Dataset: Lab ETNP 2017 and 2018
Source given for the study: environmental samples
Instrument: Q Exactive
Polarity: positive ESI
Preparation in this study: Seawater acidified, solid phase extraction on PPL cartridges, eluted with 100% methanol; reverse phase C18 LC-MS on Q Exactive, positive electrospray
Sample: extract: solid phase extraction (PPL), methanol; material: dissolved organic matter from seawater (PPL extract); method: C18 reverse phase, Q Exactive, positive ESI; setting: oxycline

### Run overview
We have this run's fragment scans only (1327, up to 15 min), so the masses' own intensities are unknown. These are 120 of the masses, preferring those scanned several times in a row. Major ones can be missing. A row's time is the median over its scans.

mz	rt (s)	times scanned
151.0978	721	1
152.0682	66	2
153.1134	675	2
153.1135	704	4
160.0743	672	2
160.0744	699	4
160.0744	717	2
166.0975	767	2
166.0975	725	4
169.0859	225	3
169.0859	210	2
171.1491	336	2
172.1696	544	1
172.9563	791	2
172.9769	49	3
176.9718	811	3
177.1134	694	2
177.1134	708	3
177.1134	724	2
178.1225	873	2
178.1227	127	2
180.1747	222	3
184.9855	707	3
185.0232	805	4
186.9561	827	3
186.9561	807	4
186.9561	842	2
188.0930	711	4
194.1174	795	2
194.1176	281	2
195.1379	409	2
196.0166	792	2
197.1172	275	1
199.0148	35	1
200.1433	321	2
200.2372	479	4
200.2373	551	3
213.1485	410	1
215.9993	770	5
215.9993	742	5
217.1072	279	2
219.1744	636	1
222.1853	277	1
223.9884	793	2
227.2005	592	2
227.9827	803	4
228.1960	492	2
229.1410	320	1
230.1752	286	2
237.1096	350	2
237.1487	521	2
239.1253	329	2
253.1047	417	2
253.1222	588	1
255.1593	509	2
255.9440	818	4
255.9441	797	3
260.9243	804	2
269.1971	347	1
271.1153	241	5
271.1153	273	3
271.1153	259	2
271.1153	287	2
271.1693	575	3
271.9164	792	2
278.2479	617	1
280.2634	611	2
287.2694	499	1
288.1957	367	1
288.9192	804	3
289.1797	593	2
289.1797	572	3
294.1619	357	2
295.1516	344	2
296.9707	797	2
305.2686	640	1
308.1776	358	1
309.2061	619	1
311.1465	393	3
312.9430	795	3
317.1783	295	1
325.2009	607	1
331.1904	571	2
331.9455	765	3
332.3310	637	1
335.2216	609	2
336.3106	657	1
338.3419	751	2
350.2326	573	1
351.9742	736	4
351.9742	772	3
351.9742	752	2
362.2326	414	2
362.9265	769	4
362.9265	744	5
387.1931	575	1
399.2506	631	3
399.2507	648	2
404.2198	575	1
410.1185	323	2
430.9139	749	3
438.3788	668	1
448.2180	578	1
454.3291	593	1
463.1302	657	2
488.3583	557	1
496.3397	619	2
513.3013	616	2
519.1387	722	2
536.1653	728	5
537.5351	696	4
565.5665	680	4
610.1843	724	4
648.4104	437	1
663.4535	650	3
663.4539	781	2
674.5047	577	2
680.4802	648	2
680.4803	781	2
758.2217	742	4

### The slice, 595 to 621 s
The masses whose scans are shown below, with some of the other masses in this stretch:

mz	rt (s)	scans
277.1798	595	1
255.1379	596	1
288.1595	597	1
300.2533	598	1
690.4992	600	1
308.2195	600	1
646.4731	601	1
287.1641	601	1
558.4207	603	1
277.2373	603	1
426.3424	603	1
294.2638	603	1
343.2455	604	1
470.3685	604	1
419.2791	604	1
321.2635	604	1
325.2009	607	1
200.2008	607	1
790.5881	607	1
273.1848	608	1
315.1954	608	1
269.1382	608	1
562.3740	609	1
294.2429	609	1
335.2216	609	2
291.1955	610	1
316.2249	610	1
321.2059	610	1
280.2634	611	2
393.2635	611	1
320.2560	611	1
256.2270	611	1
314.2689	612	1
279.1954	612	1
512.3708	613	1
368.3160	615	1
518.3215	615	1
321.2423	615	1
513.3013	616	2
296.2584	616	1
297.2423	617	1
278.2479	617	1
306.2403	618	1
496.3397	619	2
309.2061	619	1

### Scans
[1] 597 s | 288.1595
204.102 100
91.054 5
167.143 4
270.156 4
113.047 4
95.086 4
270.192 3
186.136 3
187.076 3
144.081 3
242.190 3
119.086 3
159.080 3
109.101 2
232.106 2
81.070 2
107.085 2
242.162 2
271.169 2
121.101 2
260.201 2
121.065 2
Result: Likely formula C17H21NO3 ([M+H]+, ion C17H22NO3+).
Peaks: 204.102 C12H14NO2+ | 167.143 C11H19O+ | 91.054 C7H7+

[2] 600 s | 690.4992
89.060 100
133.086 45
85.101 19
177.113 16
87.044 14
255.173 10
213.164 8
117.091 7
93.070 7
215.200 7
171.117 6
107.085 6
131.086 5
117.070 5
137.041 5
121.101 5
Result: Likely formula C33H68O13 ([M+NH4]+, ion C33H72NO13+).
Possible structures for C33H68O13 [M+NH4]+ (probability): 0.49 CCCCCCCCCOCCOCCOCCOCCOCCOCCOCCOCCOCCOCCOCCOCCO | 0.51 other
Peaks: 255.173 C18H23O+ | 215.200 C13H27O2+ | 213.164 C16H21+ | 177.113 C8H17O4+ | 171.117 C13H15+ | 133.086 C6H13O3+ | 131.086 C10H11+ | 121.101 C9H13+ | 117.091 C6H13O2+ | 117.070 C9H9+ | 107.085 C8H11+ | 93.070 C7H9+ | 89.060 C4H9O2+ | 87.044 C4H7O2+ | 85.101 C6H13+

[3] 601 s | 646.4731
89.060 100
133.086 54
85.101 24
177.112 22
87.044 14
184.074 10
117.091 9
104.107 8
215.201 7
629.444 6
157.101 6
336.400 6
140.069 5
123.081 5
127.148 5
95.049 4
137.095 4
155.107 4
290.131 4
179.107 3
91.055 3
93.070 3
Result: Tentatively CCCCCCCCCOCCOCCOCCOCCOCCOCCOCCOCCOCCOCCOCCO or a related isomer (C31H64O12, [M+NH4]+). Likely class: Organooxygen compounds.
Possible structures for C31H64O12 [M+NH4]+ (probability): 0.27 CCCCCCCCCOCCOCCOCCOCCOCCOCCOCCOCCOCCOCCOCCO | 0.73 other
Peaks: 215.201 C13H27O2+ | 177.112 C8H17O4+ | 157.101 C12H13+ | 133.086 C6H13O3+ | 127.148 C9H19+ | 123.081 C8H11O+ | 117.091 C6H13O2+ | 95.049 C6H7O+ | 89.060 C4H9O2+ | 87.044 C4H7O2+ | 85.101 C6H13+

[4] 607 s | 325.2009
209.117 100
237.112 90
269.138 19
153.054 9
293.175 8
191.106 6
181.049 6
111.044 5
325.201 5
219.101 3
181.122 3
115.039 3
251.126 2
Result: Ion formula probably C18H29O5+.
Peaks: 325.201 C18H29O5+ (precursor) | 293.175 C17H25O4+ | 269.138 C14H21O5+ | 237.112 C13H17O4+ | 209.117 C12H17O3+ | 191.106 C12H15O2+ | 181.049 C9H9O4+ | 153.054 C8H9O3+ | 111.044 C6H7O2+

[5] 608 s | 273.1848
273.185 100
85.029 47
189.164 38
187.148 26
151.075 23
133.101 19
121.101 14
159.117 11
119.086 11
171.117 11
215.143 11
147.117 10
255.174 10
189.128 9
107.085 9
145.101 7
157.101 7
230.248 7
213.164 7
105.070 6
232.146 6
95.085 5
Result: Composition C18H25O2+; not identified further.
Peaks: 273.185 C18H25O2+ (precursor) | 255.174 C18H23O+ | 232.146 C15H20O2+• | 215.143 C15H19O+ | 213.164 C16H21+ | 189.164 C14H21+ | 189.128 C13H17O+ | 187.148 C14H19+ | 171.117 C13H15+ | 159.117 C12H15+ | 157.101 C12H13+ | 151.075 C9H11O2+ | 147.117 C11H15+ | 145.101 C11H13+ | 133.101 C10H13+ | 121.101 C9H13+ | 119.086 C9H11+ | 107.085 C8H11+ | 105.070 C8H9+ | 95.085 C7H11+ | 85.029 C4H5O2+

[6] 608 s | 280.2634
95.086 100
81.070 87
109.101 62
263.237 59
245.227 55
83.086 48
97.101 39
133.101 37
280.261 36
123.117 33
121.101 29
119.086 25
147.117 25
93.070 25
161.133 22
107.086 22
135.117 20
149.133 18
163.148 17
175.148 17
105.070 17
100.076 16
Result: Composition C18H34NO+; not identified further. Likely class: Fatty Acyls.
Peaks: 280.261 C18H34NO+ (precursor) | 263.237 C18H31O+ | 245.227 C18H29+ | 163.148 C12H19+ | 149.133 C11H17+ | 147.117 C11H15+ | 135.117 C10H15+ | 133.101 C10H13+ | 123.117 C9H15+ | 121.101 C9H13+ | 119.086 C9H11+ | 109.101 C8H13+ | 107.086 C8H11+ | 105.070 C8H9+ | 100.076 C5H10NO+ | 97.101 C7H13+ | 95.086 C7H11+ | 93.070 C7H9+ | 83.086 C6H11+ | 81.070 C6H9+

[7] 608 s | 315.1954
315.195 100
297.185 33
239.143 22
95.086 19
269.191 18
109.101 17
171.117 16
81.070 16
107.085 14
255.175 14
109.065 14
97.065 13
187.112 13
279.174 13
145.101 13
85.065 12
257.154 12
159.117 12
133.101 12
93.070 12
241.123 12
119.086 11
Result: Composition C20H27O3+; not identified further.
Possible structures (probability): 0.17 4-Oxoretinoic acid, CC(C=CC1=C(C)C(=O)CCC1(C)C)=CC=CC(C)=CC(=O)O as [M+H]+ | 0.05 Jatrointelone A from S.guyanensis, CC1=CC2(O)C(=O)C(C)=CC3C(CCC(C)(O)CC2C1=O)C3(C)C as [M+H-H2O]+ | 0.04 xeniolide A, C=C1CC(O)C=C(C)CCC2C(=CC=CC(C)(C)O)C(=O)OCC12 as [M+H-H2O]+ | 0.03 Jatrointelone L from S.guyanensis, CC1CC2C(CCC3(C)OC3C3=C(C1=O)C(O)C(C)C3=O)C2(C)C as [M+H-H2O]+ | 0.71 other
Peaks: 315.195 C20H27O3+ (precursor) | 297.185 C20H25O2+ | 279.174 C20H23O+ | 269.191 C19H25O+ | 257.154 C17H21O2+ | 255.175 C18H23O+ | 241.123 C16H17O2+ | 239.143 C17H19O+ | 187.112 C13H15O+ | 171.117 C13H15+ | 159.117 C12H15+ | 145.101 C11H13+ | 133.101 C10H13+ | 119.086 C9H11+ | 109.101 C8H13+ | 109.065 C7H9O+ | 107.085 C8H11+ | 97.065 C6H9O+ | 95.086 C7H11+ | 93.070 C7H9+ | 85.065 C5H9O+ | 81.070 C6H9+

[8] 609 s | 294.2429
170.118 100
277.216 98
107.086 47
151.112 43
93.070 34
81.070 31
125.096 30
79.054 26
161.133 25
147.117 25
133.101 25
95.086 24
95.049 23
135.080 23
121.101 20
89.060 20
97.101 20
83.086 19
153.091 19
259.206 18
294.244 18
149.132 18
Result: Composition C18H32NO2+; not identified further.
Peaks: 294.244 C18H32NO2+ (precursor) | 277.216 C18H29O2+ | 259.206 C18H27O+ | 170.118 C9H16NO2+ | 161.133 C12H17+ | 153.091 C9H13O2+ | 151.112 C10H15O+ | 149.132 C11H17+ | 147.117 C11H15+ | 135.080 C9H11O+ | 133.101 C10H13+ | 125.096 C8H13O+ | 121.101 C9H13+ | 107.086 C8H11+ | 97.101 C7H13+ | 95.086 C7H11+ | 95.049 C6H7O+ | 93.070 C7H9+ | 83.086 C6H11+ | 81.070 C6H9+ | 79.054 C6H7+

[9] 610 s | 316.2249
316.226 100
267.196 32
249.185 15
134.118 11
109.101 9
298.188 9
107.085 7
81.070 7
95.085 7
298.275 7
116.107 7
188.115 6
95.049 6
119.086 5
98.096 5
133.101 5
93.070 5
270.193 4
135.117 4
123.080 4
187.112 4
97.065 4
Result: Composition C18H31NNaO2+; not identified further. This ion alone may not settle the call.
Peaks: 316.226 C18H31NNaO2+ (precursor) | 249.185 C16H25O2+ | 135.117 C10H15+ | 134.118 C6H16NO2+ | 133.101 C10H13+ | 123.080 C8H11O+ | 119.086 C9H11+ | 116.107 C6H14NO+ | 109.101 C8H13+ | 107.085 C8H11+ | 98.096 C6H12N+ | 97.065 C6H9O+ | 95.085 C7H11+ | 95.049 C6H7O+ | 93.070 C7H9+ | 81.070 C6H9+

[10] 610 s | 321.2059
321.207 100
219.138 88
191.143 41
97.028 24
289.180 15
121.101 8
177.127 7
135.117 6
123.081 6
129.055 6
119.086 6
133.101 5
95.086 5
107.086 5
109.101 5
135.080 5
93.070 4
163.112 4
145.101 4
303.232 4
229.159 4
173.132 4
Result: Composition C19H29O4+; not identified further.
Peaks: 321.207 C19H29O4+ (precursor) | 289.180 C18H25O3+ | 229.159 C16H21O+ | 219.138 C14H19O2+ | 191.143 C13H19O+ | 177.127 C12H17O+ | 173.132 C13H17+ | 163.112 C11H15O+ | 145.101 C11H13+ | 135.117 C10H15+ | 135.080 C9H11O+ | 133.101 C10H13+ | 129.055 C6H9O3+ | 123.081 C8H11O+ | 121.101 C9H13+ | 119.086 C9H11+ | 109.101 C8H13+ | 107.086 C8H11+ | 97.028 C5H5O2+ | 95.086 C7H11+ | 93.070 C7H9+

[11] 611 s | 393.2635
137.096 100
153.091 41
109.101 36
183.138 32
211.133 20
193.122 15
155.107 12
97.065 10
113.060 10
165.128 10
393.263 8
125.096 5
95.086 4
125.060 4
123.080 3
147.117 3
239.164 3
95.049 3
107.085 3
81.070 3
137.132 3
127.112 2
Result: Composition C23H37O5+; not identified further.
Peaks: 393.263 C23H37O5+ (precursor) | 211.133 C12H19O3+ | 193.122 C12H17O2+ | 183.138 C11H19O2+ | 165.128 C11H17O+ | 155.107 C9H15O2+ | 153.091 C9H13O2+ | 137.096 C9H13O+ | 125.096 C8H13O+ | 125.060 C7H9O2+ | 113.060 C6H9O2+ | 109.101 C8H13+ | 97.065 C6H9O+ | 95.086 C7H11+

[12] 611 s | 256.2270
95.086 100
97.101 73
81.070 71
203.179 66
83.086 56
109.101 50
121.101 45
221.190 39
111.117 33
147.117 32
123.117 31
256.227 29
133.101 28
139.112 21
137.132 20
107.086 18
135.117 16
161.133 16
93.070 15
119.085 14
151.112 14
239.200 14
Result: Composition C15H30NO2+; not identified further.
Peaks: 256.227 C15H30NO2+ (precursor) | 239.200 C15H27O2+ | 221.190 C15H25O+ | 203.179 C15H23+ | 161.133 C12H17+ | 139.112 C9H15O+ | 137.132 C10H17+ | 135.117 C10H15+ | 133.101 C10H13+ | 123.117 C9H15+ | 121.101 C9H13+ | 119.085 C9H11+ | 111.117 C8H15+ | 109.101 C8H13+ | 107.086 C8H11+ | 97.101 C7H13+ | 95.086 C7H11+ | 93.070 C7H9+ | 83.086 C6H11+ | 81.070 C6H9+

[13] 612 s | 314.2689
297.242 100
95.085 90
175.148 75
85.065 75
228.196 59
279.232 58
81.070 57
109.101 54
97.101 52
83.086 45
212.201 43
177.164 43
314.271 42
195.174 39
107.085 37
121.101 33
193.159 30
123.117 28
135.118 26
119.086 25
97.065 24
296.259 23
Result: Composition C18H36NO3+; not identified further.
Peaks: 314.271 C18H36NO3+ (precursor) | 297.242 C18H33O3+ | 296.259 C18H34NO2+ | 279.232 C18H31O2+ | 228.196 C13H26NO2+ | 212.201 C13H26NO+ | 195.174 C13H23O+ | 135.118 C10H15+ | 123.117 C9H15+ | 121.101 C9H13+ | 119.086 C9H11+ | 109.101 C8H13+ | 107.085 C8H11+ | 97.101 C7H13+ | 97.065 C6H9O+ | 95.085 C7H11+ | 85.065 C5H9O+ | 83.086 C6H11+ | 81.070 C6H9+

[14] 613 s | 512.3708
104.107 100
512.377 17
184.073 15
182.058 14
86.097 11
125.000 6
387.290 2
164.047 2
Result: Composition C25H55NO7P+; not identified further.
Peaks: 512.377 C25H55NO7P+ (precursor) | 184.073 C5H15NO4P+ | 182.058 C5H13NO4P+ | 125.000 C2H6O4P+ | 104.107 C5H14NO+ | 86.097 C5H12N+

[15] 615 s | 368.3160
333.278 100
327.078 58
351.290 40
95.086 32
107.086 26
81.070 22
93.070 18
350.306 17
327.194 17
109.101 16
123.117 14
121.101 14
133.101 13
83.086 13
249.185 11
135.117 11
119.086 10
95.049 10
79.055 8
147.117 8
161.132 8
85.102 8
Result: Likely formula C22H38O3 ([M+NH4]+, ion C22H42NO3+).
Possible structures for C22H38O3 [M+NH4]+ (probability): 0.11 3,4-Dimethyl-5-pentyl-2-furanundecanoic acid, CCCCCc1oc(CCCCCCCCCCC(=O)O)c(C)c1C | 0.03 11-(5-hexyl-4-methylfuran-2-yl)undecanoic acid, CCCCCCc1oc(CCCCCCCCCCC(=O)O)cc1C | 0.86 other
Peaks: 351.290 C22H39O3+ | 350.306 C22H40NO2+ | 333.278 C22H37O2+ | 161.132 C12H17+ | 147.117 C11H15+ | 135.117 C10H15+ | 133.101 C10H13+ | 123.117 C9H15+ | 121.101 C9H13+ | 119.086 C9H11+ | 109.101 C8H13+ | 107.086 C8H11+ | 95.086 C7H11+ | 95.049 C6H7O+ | 93.070 C7H9+ | 85.102 C6H13+ | 83.086 C6H11+ | 81.070 C6H9+ | 79.055 C6H7+

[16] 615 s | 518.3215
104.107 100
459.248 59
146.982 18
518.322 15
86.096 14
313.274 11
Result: LPC 16:0, C24H50NO7P, [M+Na]+ (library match).
Peaks: 518.322 C24H50NNaO7P+ (precursor) | 459.248 C21H41NaO7P+ | 313.274 C19H37O3+ | 146.982 C2H5NaO4P+ | 104.107 C5H14NO+ | 86.096 C5H12N+

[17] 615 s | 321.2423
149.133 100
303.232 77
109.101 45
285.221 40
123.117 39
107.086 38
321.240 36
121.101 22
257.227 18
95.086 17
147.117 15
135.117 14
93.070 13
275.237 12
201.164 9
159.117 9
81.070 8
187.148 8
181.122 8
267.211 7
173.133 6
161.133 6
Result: Composition C20H33O3+; not identified further.
Peaks: 321.240 C20H33O3+ (precursor) | 303.232 C20H31O2+ | 285.221 C20H29O+ | 275.237 C19H31O+ | 267.211 C20H27+ | 257.227 C19H29+ | 201.164 C15H21+ | 187.148 C14H19+ | 181.122 C11H17O2+ | 173.133 C13H17+ | 161.133 C12H17+ | 159.117 C12H15+ | 149.133 C11H17+ | 147.117 C11H15+ | 135.117 C10H15+ | 123.117 C9H15+ | 121.101 C9H13+ | 109.101 C8H13+ | 107.086 C8H11+ | 95.086 C7H11+ | 93.070 C7H9+ | 81.070 C6H9+

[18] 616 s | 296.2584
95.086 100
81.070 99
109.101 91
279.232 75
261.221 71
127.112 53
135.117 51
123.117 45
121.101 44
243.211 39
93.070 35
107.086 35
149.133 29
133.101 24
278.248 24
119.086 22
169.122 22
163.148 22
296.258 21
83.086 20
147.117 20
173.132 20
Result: Composition C18H34NO2+; not identified further.
Peaks: 296.258 C18H34NO2+ (precursor) | 279.232 C18H31O2+ | 278.248 C18H32NO+ | 261.221 C18H29O+ | 243.211 C18H27+ | 169.122 C10H17O2+ | 163.148 C12H19+ | 149.133 C11H17+ | 147.117 C11H15+ | 135.117 C10H15+ | 133.101 C10H13+ | 127.112 C8H15O+ | 123.117 C9H15+ | 121.101 C9H13+ | 119.086 C9H11+ | 109.101 C8H13+ | 107.086 C8H11+ | 95.086 C7H11+ | 93.070 C7H9+ | 83.086 C6H11+ | 81.070 C6H9+

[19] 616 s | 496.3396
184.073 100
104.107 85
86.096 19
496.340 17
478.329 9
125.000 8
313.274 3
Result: Comes out with scan 16, and together they fit one molecule, C24H50NO7P, as [M+Na]+ there and [M+H]+ here. Level 3: LPC 16:0 | C24H50NO7P | [M+H]+. Branching and the place of the chain on the backbone are not determined.
Peaks: 496.340 C24H51NO7P+ (precursor) | 478.329 C24H49NO6P+ | 184.073 C5H15NO4P+ | 125.000 C2H6O4P+ | 104.107 C5H14NO+ | 86.096 C5H12N+

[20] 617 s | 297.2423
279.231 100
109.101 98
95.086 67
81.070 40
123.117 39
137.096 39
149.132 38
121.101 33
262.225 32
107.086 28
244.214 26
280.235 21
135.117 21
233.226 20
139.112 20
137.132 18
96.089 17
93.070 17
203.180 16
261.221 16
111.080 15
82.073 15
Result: Composition C18H33O3+; not identified further.
Peaks: 279.231 C18H31O2+ | 261.221 C18H29O+ | 233.226 C17H29+ | 203.180 C15H23+ | 149.132 C11H17+ | 139.112 C9H15O+ | 137.132 C10H17+ | 137.096 C9H13O+ | 135.117 C10H15+ | 123.117 C9H15+ | 121.101 C9H13+ | 111.080 C7H11O+ | 109.101 C8H13+ | 107.086 C8H11+ | 95.086 C7H11+ | 93.070 C7H9+ | 81.070 C6H9+

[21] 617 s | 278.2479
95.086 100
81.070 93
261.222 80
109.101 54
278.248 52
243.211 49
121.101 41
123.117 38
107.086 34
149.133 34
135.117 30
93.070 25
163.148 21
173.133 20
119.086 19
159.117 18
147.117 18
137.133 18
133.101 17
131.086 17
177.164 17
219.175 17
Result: Composition C18H32NO+; not identified further.
Peaks: 278.248 C18H32NO+ (precursor) | 261.222 C18H29O+ | 243.211 C18H27+ | 219.175 C15H23O+ | 177.164 C13H21+ | 163.148 C12H19+ | 149.133 C11H17+ | 147.117 C11H15+ | 137.133 C10H17+ | 135.117 C10H15+ | 133.101 C10H13+ | 131.086 C10H11+ | 123.117 C9H15+ | 121.101 C9H13+ | 119.086 C9H11+ | 109.101 C8H13+ | 107.086 C8H11+ | 95.086 C7H11+ | 93.070 C7H9+ | 81.070 C6H9+

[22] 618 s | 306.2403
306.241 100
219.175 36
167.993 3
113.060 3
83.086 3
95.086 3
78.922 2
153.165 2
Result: Composition C17H33NNaO2+; not identified further. This ion alone may not settle the call.
Peaks: 306.241 C17H33NNaO2+ (precursor) | 219.175 C15H23O+ | 113.060 C6H9O2+ | 95.086 C7H11+ | 83.086 C6H11+

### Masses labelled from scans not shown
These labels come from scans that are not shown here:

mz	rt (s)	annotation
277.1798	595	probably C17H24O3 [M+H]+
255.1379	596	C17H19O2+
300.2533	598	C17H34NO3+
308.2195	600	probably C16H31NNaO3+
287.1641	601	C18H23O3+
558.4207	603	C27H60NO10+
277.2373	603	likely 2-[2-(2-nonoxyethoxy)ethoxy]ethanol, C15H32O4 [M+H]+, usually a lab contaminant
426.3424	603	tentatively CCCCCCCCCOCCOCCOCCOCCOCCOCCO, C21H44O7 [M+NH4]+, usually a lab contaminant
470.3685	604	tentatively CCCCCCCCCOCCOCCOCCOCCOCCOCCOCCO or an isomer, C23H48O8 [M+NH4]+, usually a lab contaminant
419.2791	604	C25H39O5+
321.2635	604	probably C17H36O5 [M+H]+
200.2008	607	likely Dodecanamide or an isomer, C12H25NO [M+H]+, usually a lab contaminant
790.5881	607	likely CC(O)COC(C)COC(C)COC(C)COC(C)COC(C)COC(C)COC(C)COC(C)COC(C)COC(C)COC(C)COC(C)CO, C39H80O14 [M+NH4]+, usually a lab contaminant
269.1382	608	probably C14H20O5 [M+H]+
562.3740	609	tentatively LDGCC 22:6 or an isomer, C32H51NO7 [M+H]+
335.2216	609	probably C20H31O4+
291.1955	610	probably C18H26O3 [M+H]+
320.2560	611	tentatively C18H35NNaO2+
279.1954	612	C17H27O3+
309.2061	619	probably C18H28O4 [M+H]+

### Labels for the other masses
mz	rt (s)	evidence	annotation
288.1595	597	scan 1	probably C17H21NO3 [M+H]+
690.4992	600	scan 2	probably C33H68O13 [M+NH4]+
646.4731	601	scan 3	tentatively CCCCCCCCCOCCOCCOCCOCCOCCOCCOCCOCCOCCOCCOCCO or an isomer, C31H64O12 [M+NH4]+, usually a lab contaminant
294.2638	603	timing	probably [M+NH4]+ of the molecule that gives 277.2373 (likely 2-[2-(2-nonoxyethoxy)ethoxy]ethanol), usually a lab contaminant
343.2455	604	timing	probably [M+Na]+ of the molecule that gives 321.2635 (C17H36O5)
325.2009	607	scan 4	tentatively C18H29O5+
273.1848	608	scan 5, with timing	probably [M+H-H2O]+ of the molecule that gives 291.1955 (C18H26O3)
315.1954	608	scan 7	C20H27O3+
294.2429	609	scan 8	C18H32NO2+
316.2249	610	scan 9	probably C18H31NNaO2+
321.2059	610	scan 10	C19H29O4+
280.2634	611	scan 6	C18H34NO+
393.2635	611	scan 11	C23H37O5+
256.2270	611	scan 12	C15H30NO2+
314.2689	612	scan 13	C18H36NO3+
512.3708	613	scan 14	C25H55NO7P+
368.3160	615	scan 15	probably C22H38O3 [M+NH4]+
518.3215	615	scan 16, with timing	probably [M+Na]+ of the molecule that gives 496.3397 (LPC 16:0)
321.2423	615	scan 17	C20H33O3+
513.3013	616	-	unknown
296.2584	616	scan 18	C18H34NO2+
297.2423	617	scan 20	C18H33O3+
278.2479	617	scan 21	C18H32NO+
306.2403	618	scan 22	probably C17H33NNaO2+
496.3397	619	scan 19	LPC 16:0, C24H50NO7P [M+H]+

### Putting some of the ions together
- At 603 s, 2 masses probably come from one molecule, likely 2-[2-(2-nonoxyethoxy)ethoxy]ethanol (C15H32O4), usually a lab contaminant: 277.2373 [M+H]+ and 294.2638 [M+NH4]+.
- At 604 s, 2 masses probably come from one molecule, C17H36O5: 321.2635 [M+H]+ and 343.2455 [M+Na]+.
- At 610 s, 2 masses probably come from one molecule, C18H26O3: 291.1955 [M+H]+ and 273.1848 [M+H-H2O]+.
- At 619 s, 2 masses probably come from one molecule, LPC 16:0 (C24H50NO7P): 496.3397 [M+H]+ and 518.3215 [M+Na]+.